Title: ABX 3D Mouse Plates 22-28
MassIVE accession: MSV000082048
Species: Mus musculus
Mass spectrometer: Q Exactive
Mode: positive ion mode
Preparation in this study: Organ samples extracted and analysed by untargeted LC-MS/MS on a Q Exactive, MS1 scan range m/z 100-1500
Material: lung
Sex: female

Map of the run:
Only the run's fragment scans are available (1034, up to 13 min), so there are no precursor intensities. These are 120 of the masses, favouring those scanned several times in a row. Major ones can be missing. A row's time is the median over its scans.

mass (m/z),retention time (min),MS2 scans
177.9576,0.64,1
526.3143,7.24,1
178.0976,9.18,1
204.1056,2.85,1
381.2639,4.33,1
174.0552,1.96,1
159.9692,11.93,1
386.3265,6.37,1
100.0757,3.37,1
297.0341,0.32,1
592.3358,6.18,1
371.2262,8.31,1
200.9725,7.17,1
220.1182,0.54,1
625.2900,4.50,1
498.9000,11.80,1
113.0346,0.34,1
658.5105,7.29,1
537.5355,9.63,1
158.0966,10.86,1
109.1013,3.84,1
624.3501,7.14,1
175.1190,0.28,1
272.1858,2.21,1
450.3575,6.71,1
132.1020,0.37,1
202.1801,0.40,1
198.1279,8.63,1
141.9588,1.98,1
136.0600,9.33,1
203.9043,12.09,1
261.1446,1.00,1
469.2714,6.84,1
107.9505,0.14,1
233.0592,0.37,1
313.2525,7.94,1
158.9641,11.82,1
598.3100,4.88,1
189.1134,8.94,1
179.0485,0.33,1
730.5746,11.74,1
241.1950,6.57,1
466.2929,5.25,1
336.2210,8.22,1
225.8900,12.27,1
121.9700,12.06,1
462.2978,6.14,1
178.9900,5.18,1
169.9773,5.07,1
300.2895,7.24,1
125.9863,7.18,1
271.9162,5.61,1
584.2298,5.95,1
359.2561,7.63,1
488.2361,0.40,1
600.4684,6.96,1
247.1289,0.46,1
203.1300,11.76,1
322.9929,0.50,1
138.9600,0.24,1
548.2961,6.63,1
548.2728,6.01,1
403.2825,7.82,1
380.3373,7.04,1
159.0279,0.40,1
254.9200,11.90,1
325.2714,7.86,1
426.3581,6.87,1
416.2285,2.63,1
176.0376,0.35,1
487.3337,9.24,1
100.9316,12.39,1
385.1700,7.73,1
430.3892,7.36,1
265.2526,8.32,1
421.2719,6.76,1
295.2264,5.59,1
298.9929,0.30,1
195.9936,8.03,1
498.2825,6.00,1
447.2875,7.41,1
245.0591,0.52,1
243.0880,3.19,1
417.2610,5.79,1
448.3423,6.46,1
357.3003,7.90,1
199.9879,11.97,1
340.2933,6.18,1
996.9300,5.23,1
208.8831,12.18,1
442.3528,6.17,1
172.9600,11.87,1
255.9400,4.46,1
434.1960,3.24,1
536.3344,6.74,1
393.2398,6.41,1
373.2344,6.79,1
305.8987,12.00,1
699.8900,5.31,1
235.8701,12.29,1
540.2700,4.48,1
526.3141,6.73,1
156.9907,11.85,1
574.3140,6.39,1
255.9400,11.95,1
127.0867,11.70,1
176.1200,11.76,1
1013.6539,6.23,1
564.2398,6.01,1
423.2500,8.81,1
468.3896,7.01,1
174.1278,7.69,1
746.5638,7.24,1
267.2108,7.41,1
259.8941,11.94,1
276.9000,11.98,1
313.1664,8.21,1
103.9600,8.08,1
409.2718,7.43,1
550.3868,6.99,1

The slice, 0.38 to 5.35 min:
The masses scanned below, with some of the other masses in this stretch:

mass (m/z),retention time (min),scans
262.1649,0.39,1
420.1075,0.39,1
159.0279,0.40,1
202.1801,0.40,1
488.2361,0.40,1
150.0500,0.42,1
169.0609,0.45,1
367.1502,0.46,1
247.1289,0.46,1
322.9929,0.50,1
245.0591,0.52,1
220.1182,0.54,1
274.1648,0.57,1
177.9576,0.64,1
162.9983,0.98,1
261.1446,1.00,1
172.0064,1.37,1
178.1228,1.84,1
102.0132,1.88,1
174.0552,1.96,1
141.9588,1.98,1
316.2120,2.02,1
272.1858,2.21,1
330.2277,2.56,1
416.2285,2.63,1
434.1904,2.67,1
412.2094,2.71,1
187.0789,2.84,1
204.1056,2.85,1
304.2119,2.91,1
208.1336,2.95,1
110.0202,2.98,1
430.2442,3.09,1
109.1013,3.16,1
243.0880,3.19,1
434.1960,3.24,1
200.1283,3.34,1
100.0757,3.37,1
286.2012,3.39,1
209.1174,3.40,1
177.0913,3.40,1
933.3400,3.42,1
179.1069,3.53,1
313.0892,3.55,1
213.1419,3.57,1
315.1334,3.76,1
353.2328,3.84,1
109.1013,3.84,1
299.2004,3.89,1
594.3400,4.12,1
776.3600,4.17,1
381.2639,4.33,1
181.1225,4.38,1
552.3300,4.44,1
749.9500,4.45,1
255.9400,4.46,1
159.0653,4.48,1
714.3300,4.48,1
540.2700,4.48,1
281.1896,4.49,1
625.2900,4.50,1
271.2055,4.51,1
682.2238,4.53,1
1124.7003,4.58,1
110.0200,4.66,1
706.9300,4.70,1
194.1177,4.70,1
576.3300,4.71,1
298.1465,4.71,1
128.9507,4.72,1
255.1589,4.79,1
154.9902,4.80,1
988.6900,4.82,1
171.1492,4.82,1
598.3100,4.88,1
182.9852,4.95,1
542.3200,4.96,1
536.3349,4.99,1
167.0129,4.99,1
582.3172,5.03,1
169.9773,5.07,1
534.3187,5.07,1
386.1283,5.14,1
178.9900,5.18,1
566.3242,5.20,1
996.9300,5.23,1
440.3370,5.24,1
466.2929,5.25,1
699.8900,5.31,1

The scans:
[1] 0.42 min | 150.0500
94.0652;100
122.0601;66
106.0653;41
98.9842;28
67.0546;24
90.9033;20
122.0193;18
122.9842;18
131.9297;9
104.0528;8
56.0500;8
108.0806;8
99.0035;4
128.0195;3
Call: Losses from the precursor: C2H4 to 122.0193.

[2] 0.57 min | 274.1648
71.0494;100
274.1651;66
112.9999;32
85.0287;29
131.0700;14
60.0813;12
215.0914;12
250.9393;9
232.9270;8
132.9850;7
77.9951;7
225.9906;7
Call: Ion formula C13H24NO5+; adduct and structure open. This scan alone may not settle the call.
Peak assignments: 60.0813 C3H10N+; 71.0494 C4H7O+; 85.0287 C4H5O2+ (C9H19NO3 lost); 131.0700 C6H11O3+ (C7H13NO2 lost); 215.0914 C10H15O5+ (C3H9N lost); 274.1651 C13H24NO5+ (precursor)

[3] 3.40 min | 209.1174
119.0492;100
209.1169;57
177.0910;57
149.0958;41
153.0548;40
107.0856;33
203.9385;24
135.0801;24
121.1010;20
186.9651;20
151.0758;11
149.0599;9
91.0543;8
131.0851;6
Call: Ion formula C12H17O3+; adduct and structure open.
Peak assignments: 91.0543 C7H7+ (C5H10O3 lost); 107.0856 C8H11+ (C4H6O3 lost); 119.0492 C8H7O+ (C4H10O2 lost); 121.1010 C9H13+ (C3H4O3 lost); 131.0851 C10H11+ (C2H6O3 lost); 135.0801 C9H11O+ (C3H6O2 lost); 149.0599 C9H9O2+ (C3H8O lost); 149.0958 C10H13O+ (C2H4O2 lost); 151.0758 C9H11O2+ (C3H6O lost); 153.0548 C8H9O3+ (C4H8 lost); 177.0910 C11H13O2+ (CH4O lost); 209.1169 C12H17O3+ (precursor)

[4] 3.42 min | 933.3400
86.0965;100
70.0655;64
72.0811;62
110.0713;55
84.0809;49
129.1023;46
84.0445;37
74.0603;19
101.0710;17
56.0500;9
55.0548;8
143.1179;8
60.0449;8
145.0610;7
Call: Low-mass fragments fit 145.0610 C5H9N2O3+, 143.1179 C7H15N2O+, 129.1023 C6H13N2O+, 110.0713 C5H8N3+, 101.0710 C4H9N2O+, 86.0965 C5H12N+, 84.0809 C5H10N+, 84.0445 C4H6NO+, 74.0603 C3H8NO+, 72.0811 C4H10N+, 70.0655 C4H8N+, 60.0449 C2H6NO+, 56.0500 C3H6N+, 55.0548 C4H7+. Possible markers: 110.0713 (histidine immonium), 86.0965 (leucine or isoleucine immonium), 84.0809 (lysine or pipecolate immonium).

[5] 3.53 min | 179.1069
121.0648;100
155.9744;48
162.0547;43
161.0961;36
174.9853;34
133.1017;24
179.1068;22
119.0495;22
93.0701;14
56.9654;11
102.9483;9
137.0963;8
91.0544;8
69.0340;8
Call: Ion formula C11H15O2+; adduct and structure open.
Peak assignments: 69.0340 C4H5O+ (C7H10O lost); 91.0544 C7H7+ (C4H8O2 lost); 93.0701 C7H9+ (C4H6O2 lost); 119.0495 C8H7O+ (C3H8O lost); 121.0648 C8H9O+ (C3H6O lost); 133.1017 C10H13+ (CH2O2 lost); 137.0963 C9H13O+ (C2H2O lost); 161.0961 C11H13O+ (H2O lost); 179.1068 C11H15O2+ (precursor)

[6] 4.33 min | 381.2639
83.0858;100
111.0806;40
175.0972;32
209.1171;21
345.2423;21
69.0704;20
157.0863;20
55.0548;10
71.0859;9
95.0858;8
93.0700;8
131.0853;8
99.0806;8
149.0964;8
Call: Ion formula C22H37O5+; adduct and structure open.
Peak assignments: 55.0548 C4H7+; 69.0704 C5H9+; 71.0859 C5H11+; 83.0858 C6H11+; 93.0700 C7H9+; 95.0858 C7H11+; 99.0806 C6H11O+; 111.0806 C7H11O+; 131.0853 C10H11+; 149.0964 C10H13O+; 157.0863 C8H13O3+; 175.0972 C8H15O4+; 209.1171 C12H17O3+ (C10H20O2 lost); 345.2423 C22H33O3+ (2 H2O lost)

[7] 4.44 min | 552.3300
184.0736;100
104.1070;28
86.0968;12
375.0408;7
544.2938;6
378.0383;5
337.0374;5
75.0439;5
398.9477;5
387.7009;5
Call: A weak lead: LPC 18:2;O2, C26H50NO9P, [M+H]+.
Peak assignments: 75.0439 C3H7O2+; 86.0968 C5H12N+; 104.1070 C5H14NO+; 184.0736 C5H15NO4P+

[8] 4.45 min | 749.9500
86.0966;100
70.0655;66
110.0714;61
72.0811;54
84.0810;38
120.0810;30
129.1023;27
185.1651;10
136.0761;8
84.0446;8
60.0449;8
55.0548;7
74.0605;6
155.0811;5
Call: Low-mass fragments fit 136.0761 C8H10NO+, 129.1023 C6H13N2O+, 120.0810 C8H10N+, 110.0714 C5H8N3+, 86.0966 C5H12N+, 84.0810 C5H10N+, 84.0446 C4H6NO+, 74.0605 C3H8NO+, 72.0811 C4H10N+, 70.0655 C4H8N+, 60.0449 C2H6NO+, 55.0548 C4H7+. Possible markers: 120.0810 (phenylalanine immonium), 110.0714 (histidine immonium), 86.0966 (leucine or isoleucine immonium).

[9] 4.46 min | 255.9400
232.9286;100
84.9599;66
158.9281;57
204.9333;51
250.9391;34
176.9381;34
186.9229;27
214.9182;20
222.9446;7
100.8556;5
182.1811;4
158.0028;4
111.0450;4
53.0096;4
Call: Likely inorganic or metal-containing ion.

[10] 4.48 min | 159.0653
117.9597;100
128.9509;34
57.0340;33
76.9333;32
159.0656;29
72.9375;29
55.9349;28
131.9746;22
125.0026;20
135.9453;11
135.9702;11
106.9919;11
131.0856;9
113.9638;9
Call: C7H11O4+; most likely C7H10O4 as [M+H]+. No structure assigned. Some main peaks are unassigned, so the spectrum may be mixed.

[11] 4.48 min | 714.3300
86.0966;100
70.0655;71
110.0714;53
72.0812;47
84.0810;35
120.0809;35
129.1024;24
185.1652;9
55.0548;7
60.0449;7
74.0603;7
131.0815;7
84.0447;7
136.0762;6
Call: Low-mass fragments fit 136.0762 C8H10NO+, 131.0815 C5H11N2O2+, 129.1024 C6H13N2O+, 120.0809 C8H10N+, 110.0714 C5H8N3+, 86.0966 C5H12N+, 84.0810 C5H10N+, 84.0447 C4H6NO+, 74.0603 C3H8NO+, 72.0812 C4H10N+, 70.0655 C4H8N+, 60.0449 C2H6NO+, 55.0548 C4H7+. Possible markers: 120.0809 (phenylalanine immonium), 110.0714 (histidine immonium), 86.0966 (leucine or isoleucine immonium).

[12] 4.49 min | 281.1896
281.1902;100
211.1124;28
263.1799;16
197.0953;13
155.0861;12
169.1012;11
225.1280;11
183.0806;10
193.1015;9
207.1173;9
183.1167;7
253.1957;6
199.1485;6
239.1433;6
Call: Ion formula C20H25O+; adduct and structure open.
Peak assignments: 155.0861 C12H11+ (C8H14O lost); 169.1012 C13H13+ (C7H12O lost); 183.0806 C13H11O+ (C7H14 lost); 183.1167 C14H15+ (C6H10O lost); 193.1015 C15H13+ (C5H12O lost); 199.1485 C15H19+ (C5H6O lost); 207.1173 C16H15+ (C4H10O lost); 211.1124 C15H15O+ (C5H10 lost); 225.1280 C16H17O+ (C4H8 lost); 239.1433 C17H19O+ (C3H6 lost); 253.1957 C19H25+ (CO lost); 263.1799 C20H23+ (H2O lost); 281.1902 C20H25O+ (precursor)

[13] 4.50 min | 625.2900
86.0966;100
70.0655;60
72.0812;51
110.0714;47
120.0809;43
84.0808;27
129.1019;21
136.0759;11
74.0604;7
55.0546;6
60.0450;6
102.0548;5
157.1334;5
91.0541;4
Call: Low-mass fragments fit 136.0759 C8H10NO+, 120.0809 C8H10N+, 110.0714 C5H8N3+, 102.0548 C4H8NO2+, 86.0966 C5H12N+, 84.0808 C5H10N+, 74.0604 C3H8NO+, 72.0812 C4H10N+, 70.0655 C4H8N+, 60.0450 C2H6NO+, 55.0546 C4H7+. Possible markers: 120.0809 (phenylalanine immonium), 110.0714 (histidine immonium), 86.0966 (leucine or isoleucine immonium).

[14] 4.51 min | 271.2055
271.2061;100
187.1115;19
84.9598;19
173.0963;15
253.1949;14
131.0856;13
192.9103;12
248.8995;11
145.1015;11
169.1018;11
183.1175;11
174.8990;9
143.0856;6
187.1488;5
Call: Best ion formula, uncertain: C19H27O+.
Peak assignments: 131.0856 C10H11+ (C9H16O lost); 143.0856 C11H11+ (C8H16O lost); 145.1015 C11H13+ (C8H14O lost); 169.1018 C13H13+ (C6H14O lost); 173.0963 C12H13O+ (C7H14 lost); 183.1175 C14H15+ (C5H12O lost); 187.1115 C13H15O+ (C6H12 lost); 187.1488 C14H19+ (C5H8O lost); 253.1949 C19H25+ (H2O lost); 271.2061 C19H27O+ (precursor)

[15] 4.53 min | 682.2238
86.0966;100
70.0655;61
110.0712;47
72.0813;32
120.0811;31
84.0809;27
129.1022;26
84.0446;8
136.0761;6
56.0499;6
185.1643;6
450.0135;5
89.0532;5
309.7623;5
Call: Tentative formulas, best first: C33H36N3O13+ 0.15. Low-mass fragments fit 136.0761 C8H10NO+, 129.1022 C6H13N2O+, 120.0811 C8H10N+, 110.0712 C5H8N3+, 86.0966 C5H12N+, 84.0809 C5H10N+, 84.0446 C4H6NO+, 72.0813 C4H10N+, 70.0655 C4H8N+, 56.0499 C3H6N+. Possible markers: 120.0811 (phenylalanine immonium), 110.0712 (histidine immonium), 86.0966 (leucine or isoleucine immonium).

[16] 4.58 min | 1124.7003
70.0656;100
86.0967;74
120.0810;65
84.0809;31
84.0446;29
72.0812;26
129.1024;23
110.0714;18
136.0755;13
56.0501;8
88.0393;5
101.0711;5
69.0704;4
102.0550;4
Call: Low-mass fragments fit 136.0755 C8H10NO+, 129.1024 C6H13N2O+, 120.0810 C8H10N+, 110.0714 C5H8N3+, 86.0967 C5H12N+, 84.0809 C5H10N+, 84.0446 C4H6NO+, 72.0812 C4H10N+, 70.0656 C4H8N+, 56.0501 C3H6N+. Possible markers: 120.0810 (phenylalanine immonium), 110.0714 (histidine immonium), 86.0967 (leucine or isoleucine immonium).

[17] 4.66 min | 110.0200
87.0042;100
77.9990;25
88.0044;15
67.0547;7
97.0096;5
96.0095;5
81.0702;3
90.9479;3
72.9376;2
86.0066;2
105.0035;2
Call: Likely inorganic or metal-containing ion. This scan alone may not settle the call.

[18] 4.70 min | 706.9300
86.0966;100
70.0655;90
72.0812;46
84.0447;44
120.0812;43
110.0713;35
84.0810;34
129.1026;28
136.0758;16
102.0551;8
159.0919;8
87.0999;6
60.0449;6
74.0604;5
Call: Low-mass fragments fit 159.0919 C10H11N2+, 136.0758 C8H10NO+, 129.1026 C6H13N2O+, 120.0812 C8H10N+, 110.0713 C5H8N3+, 102.0551 C4H8NO2+, 86.0966 C5H12N+, 84.0810 C5H10N+, 84.0447 C4H6NO+, 74.0604 C3H8NO+, 72.0812 C4H10N+, 70.0655 C4H8N+, 60.0449 C2H6NO+. Possible markers: 136.0758 (tyrosine immonium), 120.0812 (phenylalanine immonium), 110.0713 (histidine immonium).

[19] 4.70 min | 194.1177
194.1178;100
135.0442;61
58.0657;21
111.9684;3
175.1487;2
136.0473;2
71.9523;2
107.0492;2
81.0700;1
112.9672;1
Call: Tentatively (4-carboxyphenyl)methyl-trimethylazanium, C[N+](C)(C)Cc1ccc(C(=O)O)cc1 (C11H16NO2, [M]+).
Peak assignments: 58.0657 C3H8N+ (C8H8O2 lost); 135.0442 C8H7O2+ (C3H9N lost); 194.1178 C11H16NO2+ (precursor)
Candidates for C11H16NO2 [M]+, with the chance of each: (4-carboxyphenyl)methyl-trimethylazanium, C[N+](C)(C)Cc1ccc(C(=O)O)cc1 (0.57); (3-carboxyphenyl)methyl-trimethylazanium, C[N+](C)(C)Cc1cccc(C(=O)O)c1 (0.06); other (0.37)

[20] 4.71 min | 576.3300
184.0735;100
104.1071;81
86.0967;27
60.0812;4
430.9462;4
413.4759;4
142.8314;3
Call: C28H51NO9P+; most likely C28H50NO9P as [M+H]+. No structure assigned. Likely class: Glycerophospholipids.
Peak assignments: 86.0967 C5H12N+; 104.1071 C5H14NO+; 184.0735 C5H15NO4P+

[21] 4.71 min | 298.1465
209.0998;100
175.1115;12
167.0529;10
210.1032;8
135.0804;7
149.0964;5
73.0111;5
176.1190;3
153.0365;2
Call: Best ion formula, uncertain: C15H24NO3S+.
Peak assignments: 73.0111 C3H5S+; 135.0804 C9H11O+ (C6H13NO2S lost); 149.0964 C10H13O+ (C5H11NO2S lost); 167.0529 C9H11OS+ (C6H13NO2 lost); 175.1115 C12H15O+ (C3H9NO2S lost); 209.0998 C12H17OS+ (C3H7NO2 lost)

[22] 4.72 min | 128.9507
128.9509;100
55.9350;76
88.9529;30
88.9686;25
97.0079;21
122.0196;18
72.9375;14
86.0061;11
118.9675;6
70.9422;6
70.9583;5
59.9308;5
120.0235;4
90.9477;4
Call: Likely inorganic or metal-containing ion.

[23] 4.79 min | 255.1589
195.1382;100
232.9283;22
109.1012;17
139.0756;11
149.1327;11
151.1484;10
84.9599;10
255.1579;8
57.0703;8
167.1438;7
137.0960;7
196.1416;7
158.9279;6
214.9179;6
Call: C14H23O4+; most likely C14H22O4 as [M+H]+. No structure assigned.
Peak assignments: 57.0703 C4H9+ (C10H14O4 lost); 109.1012 C8H13+ (C6H10O4 lost); 137.0960 C9H13O+ (C5H10O3 lost); 139.0756 C8H11O2+ (C6H12O2 lost); 149.1327 C11H17+ (C3H6O4 lost); 151.1484 C11H19+ (C3H4O4 lost); 167.1438 C11H19O+ (C3H4O3 lost); 195.1382 C12H19O2+ (C2H4O2 lost); 255.1579 C14H23O4+ (precursor)

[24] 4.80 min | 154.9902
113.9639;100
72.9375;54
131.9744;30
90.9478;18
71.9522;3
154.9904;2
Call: Likely inorganic or metal-containing ion.

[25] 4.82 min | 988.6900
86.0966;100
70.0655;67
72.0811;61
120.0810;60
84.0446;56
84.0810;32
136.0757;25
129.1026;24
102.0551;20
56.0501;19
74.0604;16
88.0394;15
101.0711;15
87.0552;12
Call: Low-mass fragments fit 136.0757 C8H10NO+, 129.1026 C6H13N2O+, 120.0810 C8H10N+, 102.0551 C4H8NO2+, 101.0711 C4H9N2O+, 88.0394 C3H6NO2+, 87.0552 C3H7N2O+, 86.0966 C5H12N+, 84.0810 C5H10N+, 84.0446 C4H6NO+, 74.0604 C3H8NO+, 72.0811 C4H10N+, 70.0655 C4H8N+, 56.0501 C3H6N+. Possible markers: 136.0757 (tyrosine immonium), 120.0810 (phenylalanine immonium), 86.0966 (leucine or isoleucine immonium).

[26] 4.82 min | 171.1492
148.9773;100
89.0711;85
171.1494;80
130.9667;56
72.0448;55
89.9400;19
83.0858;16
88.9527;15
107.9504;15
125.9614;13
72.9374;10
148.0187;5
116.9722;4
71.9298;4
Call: Best ion formula, uncertain: C9H19N2O+.

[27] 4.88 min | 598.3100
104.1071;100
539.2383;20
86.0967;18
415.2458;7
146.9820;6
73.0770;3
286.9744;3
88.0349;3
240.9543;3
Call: Best ion formula, uncertain: C28H50NNaO9P+. Likely class: Glycerophospholipids.
Peak assignments: 86.0967 C5H12N+; 104.1071 C5H14NO+; 146.9820 C2H5NaO4P+; 539.2383 C25H41NaO9P+ (C3H9N lost)

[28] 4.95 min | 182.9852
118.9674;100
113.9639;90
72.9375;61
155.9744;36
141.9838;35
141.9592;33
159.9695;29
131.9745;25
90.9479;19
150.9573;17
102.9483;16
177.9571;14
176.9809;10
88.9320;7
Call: Likely inorganic or metal-containing ion.

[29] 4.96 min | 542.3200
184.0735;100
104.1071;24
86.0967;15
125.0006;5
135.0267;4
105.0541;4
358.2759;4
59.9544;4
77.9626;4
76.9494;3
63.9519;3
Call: Tentative formulas, best first: C26H50NNaO7P+ 0.12. Low-mass fragments fit 104.1071 C5H14NO+, 86.0967 C5H12N+. Possible markers: 104.1071 (choline).

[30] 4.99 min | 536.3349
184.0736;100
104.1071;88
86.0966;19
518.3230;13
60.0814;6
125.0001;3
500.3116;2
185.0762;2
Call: A weak lead: LPC 18:2;O, C26H50NO8P, [M+H]+.
Peak assignments: 60.0814 C3H10N+; 86.0966 C5H12N+; 104.1071 C5H14NO+; 184.0736 C5H15NO4P+; 518.3230 C26H49NO7P+ (H2O lost)

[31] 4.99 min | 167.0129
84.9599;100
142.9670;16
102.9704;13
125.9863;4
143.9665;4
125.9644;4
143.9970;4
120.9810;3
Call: Likely inorganic or metal-containing ion.

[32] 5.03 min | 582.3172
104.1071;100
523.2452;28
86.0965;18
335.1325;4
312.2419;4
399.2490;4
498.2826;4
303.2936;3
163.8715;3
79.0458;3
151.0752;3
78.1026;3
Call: A weak lead: PC 20:3, C28H50NO8P, [M+Na]+.
Peak assignments: 86.0965 C5H12N+; 104.1071 C5H14NO+; 523.2452 C25H41NaO8P+ (C3H9N lost)

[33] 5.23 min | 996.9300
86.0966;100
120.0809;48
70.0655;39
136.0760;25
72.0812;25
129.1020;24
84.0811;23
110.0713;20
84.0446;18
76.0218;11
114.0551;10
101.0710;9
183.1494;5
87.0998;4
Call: Low-mass fragments fit 136.0760 C8H10NO+, 129.1020 C6H13N2O+, 120.0809 C8H10N+, 114.0551 C5H8NO2+, 110.0713 C5H8N3+, 101.0710 C4H9N2O+, 86.0966 C5H12N+, 84.0811 C5H10N+, 84.0446 C4H6NO+, 72.0812 C4H10N+, 70.0655 C4H8N+. Possible markers: 136.0760 (tyrosine immonium), 120.0809 (phenylalanine immonium), 110.0713 (histidine immonium).

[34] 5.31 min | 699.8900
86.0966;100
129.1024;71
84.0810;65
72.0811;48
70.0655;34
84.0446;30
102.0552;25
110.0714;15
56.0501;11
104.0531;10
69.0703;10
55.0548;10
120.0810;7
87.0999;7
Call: Low-mass fragments fit 129.1024 C6H13N2O+, 120.0810 C8H10N+, 110.0714 C5H8N3+, 102.0552 C4H8NO2+, 86.0966 C5H12N+, 84.0810 C5H10N+, 84.0446 C4H6NO+, 72.0811 C4H10N+, 70.0655 C4H8N+, 69.0703 C5H9+, 56.0501 C3H6N+, 55.0548 C4H7+. Possible markers: 110.0714 (histidine immonium), 86.0966 (leucine or isoleucine immonium), 84.0810 (lysine or pipecolate immonium).

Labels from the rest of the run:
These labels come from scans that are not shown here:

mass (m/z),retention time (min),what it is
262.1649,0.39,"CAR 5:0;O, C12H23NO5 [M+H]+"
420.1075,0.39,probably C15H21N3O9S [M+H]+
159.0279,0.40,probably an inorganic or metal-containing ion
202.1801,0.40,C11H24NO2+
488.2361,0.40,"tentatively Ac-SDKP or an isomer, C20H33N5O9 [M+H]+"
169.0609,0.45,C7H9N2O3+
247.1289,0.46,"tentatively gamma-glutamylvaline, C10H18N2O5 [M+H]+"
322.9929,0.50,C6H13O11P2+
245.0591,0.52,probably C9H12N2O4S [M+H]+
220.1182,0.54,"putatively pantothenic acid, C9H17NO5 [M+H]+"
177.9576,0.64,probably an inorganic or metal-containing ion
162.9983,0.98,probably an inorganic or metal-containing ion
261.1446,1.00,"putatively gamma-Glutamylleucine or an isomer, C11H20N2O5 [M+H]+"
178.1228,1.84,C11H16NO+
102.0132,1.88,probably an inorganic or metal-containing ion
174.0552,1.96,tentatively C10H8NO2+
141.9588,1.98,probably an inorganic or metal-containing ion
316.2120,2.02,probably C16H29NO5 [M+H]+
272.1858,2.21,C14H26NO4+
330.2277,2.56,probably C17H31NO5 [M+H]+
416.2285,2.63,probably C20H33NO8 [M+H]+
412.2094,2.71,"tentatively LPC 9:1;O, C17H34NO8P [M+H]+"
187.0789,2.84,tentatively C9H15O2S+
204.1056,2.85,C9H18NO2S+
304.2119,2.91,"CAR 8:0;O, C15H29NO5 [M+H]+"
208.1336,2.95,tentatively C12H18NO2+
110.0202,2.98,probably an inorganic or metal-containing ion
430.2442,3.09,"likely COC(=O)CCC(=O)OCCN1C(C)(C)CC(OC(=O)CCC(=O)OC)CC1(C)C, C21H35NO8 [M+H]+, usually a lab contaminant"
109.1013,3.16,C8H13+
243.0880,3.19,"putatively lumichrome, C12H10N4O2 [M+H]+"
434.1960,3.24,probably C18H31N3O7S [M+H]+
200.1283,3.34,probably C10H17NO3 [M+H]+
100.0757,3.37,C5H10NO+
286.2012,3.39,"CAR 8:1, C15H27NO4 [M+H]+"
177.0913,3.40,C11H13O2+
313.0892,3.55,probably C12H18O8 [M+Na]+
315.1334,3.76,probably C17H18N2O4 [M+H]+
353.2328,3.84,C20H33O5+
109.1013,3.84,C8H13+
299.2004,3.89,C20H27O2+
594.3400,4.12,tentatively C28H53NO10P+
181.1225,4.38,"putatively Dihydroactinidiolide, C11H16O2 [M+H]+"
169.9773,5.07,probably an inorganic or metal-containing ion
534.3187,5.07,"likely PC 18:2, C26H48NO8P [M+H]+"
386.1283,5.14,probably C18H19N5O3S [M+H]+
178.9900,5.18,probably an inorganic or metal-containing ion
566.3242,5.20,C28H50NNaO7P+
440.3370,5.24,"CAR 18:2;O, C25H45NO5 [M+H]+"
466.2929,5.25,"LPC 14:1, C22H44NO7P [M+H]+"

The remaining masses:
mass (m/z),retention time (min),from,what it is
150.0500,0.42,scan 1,unknown
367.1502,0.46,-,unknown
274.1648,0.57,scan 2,probably C13H24NO5+
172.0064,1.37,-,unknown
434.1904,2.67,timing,probably [M+Na]+ of the molecule that gives 412.2094 (tentatively LPC 9:1;O)
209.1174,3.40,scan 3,C12H17O3+
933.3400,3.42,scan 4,unknown
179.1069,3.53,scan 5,C11H15O2+
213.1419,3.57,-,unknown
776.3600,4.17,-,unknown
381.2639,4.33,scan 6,C22H37O5+
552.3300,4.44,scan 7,"tentatively LPC 18:2;O2, C26H50NO9P [M+H]+"
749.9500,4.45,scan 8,unknown
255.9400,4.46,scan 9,probably an inorganic or metal-containing ion
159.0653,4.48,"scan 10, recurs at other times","probably C7H10O4 [M+H]+ (the spectrum may be mixed) (perhaps background, or a peak's tail)"
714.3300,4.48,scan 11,unknown
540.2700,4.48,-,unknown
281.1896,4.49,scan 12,C20H25O+
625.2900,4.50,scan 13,unknown
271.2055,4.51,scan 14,tentatively C19H27O+
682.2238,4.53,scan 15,unknown
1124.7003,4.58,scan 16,unknown
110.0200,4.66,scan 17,probably an inorganic or metal-containing ion
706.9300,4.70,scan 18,unknown
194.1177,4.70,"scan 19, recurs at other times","tentatively (4-carboxyphenyl)methyl-trimethylazanium, C11H16NO2 [M]+, usually a lab contaminant (perhaps background, or a peak's tail)"
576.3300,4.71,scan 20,probably C28H50NO9P [M+H]+
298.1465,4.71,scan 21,tentatively C15H24NO3S+
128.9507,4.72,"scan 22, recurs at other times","probably an inorganic or metal-containing ion (perhaps background, or a peak's tail)"
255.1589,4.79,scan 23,probably C14H22O4 [M+H]+
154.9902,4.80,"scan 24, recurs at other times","probably an inorganic or metal-containing ion (perhaps background, or a peak's tail)"
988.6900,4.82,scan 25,unknown
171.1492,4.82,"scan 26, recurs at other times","tentatively C9H19N2O+ (perhaps background, or a peak's tail)"
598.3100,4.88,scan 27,tentatively C28H50NNaO9P+
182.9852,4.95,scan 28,probably an inorganic or metal-containing ion
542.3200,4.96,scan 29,unknown
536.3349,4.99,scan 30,"tentatively LPC 18:2;O, C26H50NO8P [M+H]+"
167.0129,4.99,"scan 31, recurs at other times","probably an inorganic or metal-containing ion (perhaps background, or a peak's tail)"
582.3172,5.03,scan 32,"tentatively PC 20:3, C28H50NO8P [M+Na]+"
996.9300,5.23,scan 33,unknown
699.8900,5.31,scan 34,unknown

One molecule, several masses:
- At 2.71 min, 2 masses probably come from one molecule, tentatively LPC 9:1;O (C17H34NO8P): 412.2094 [M+H]+ and 434.1904 [M+Na]+.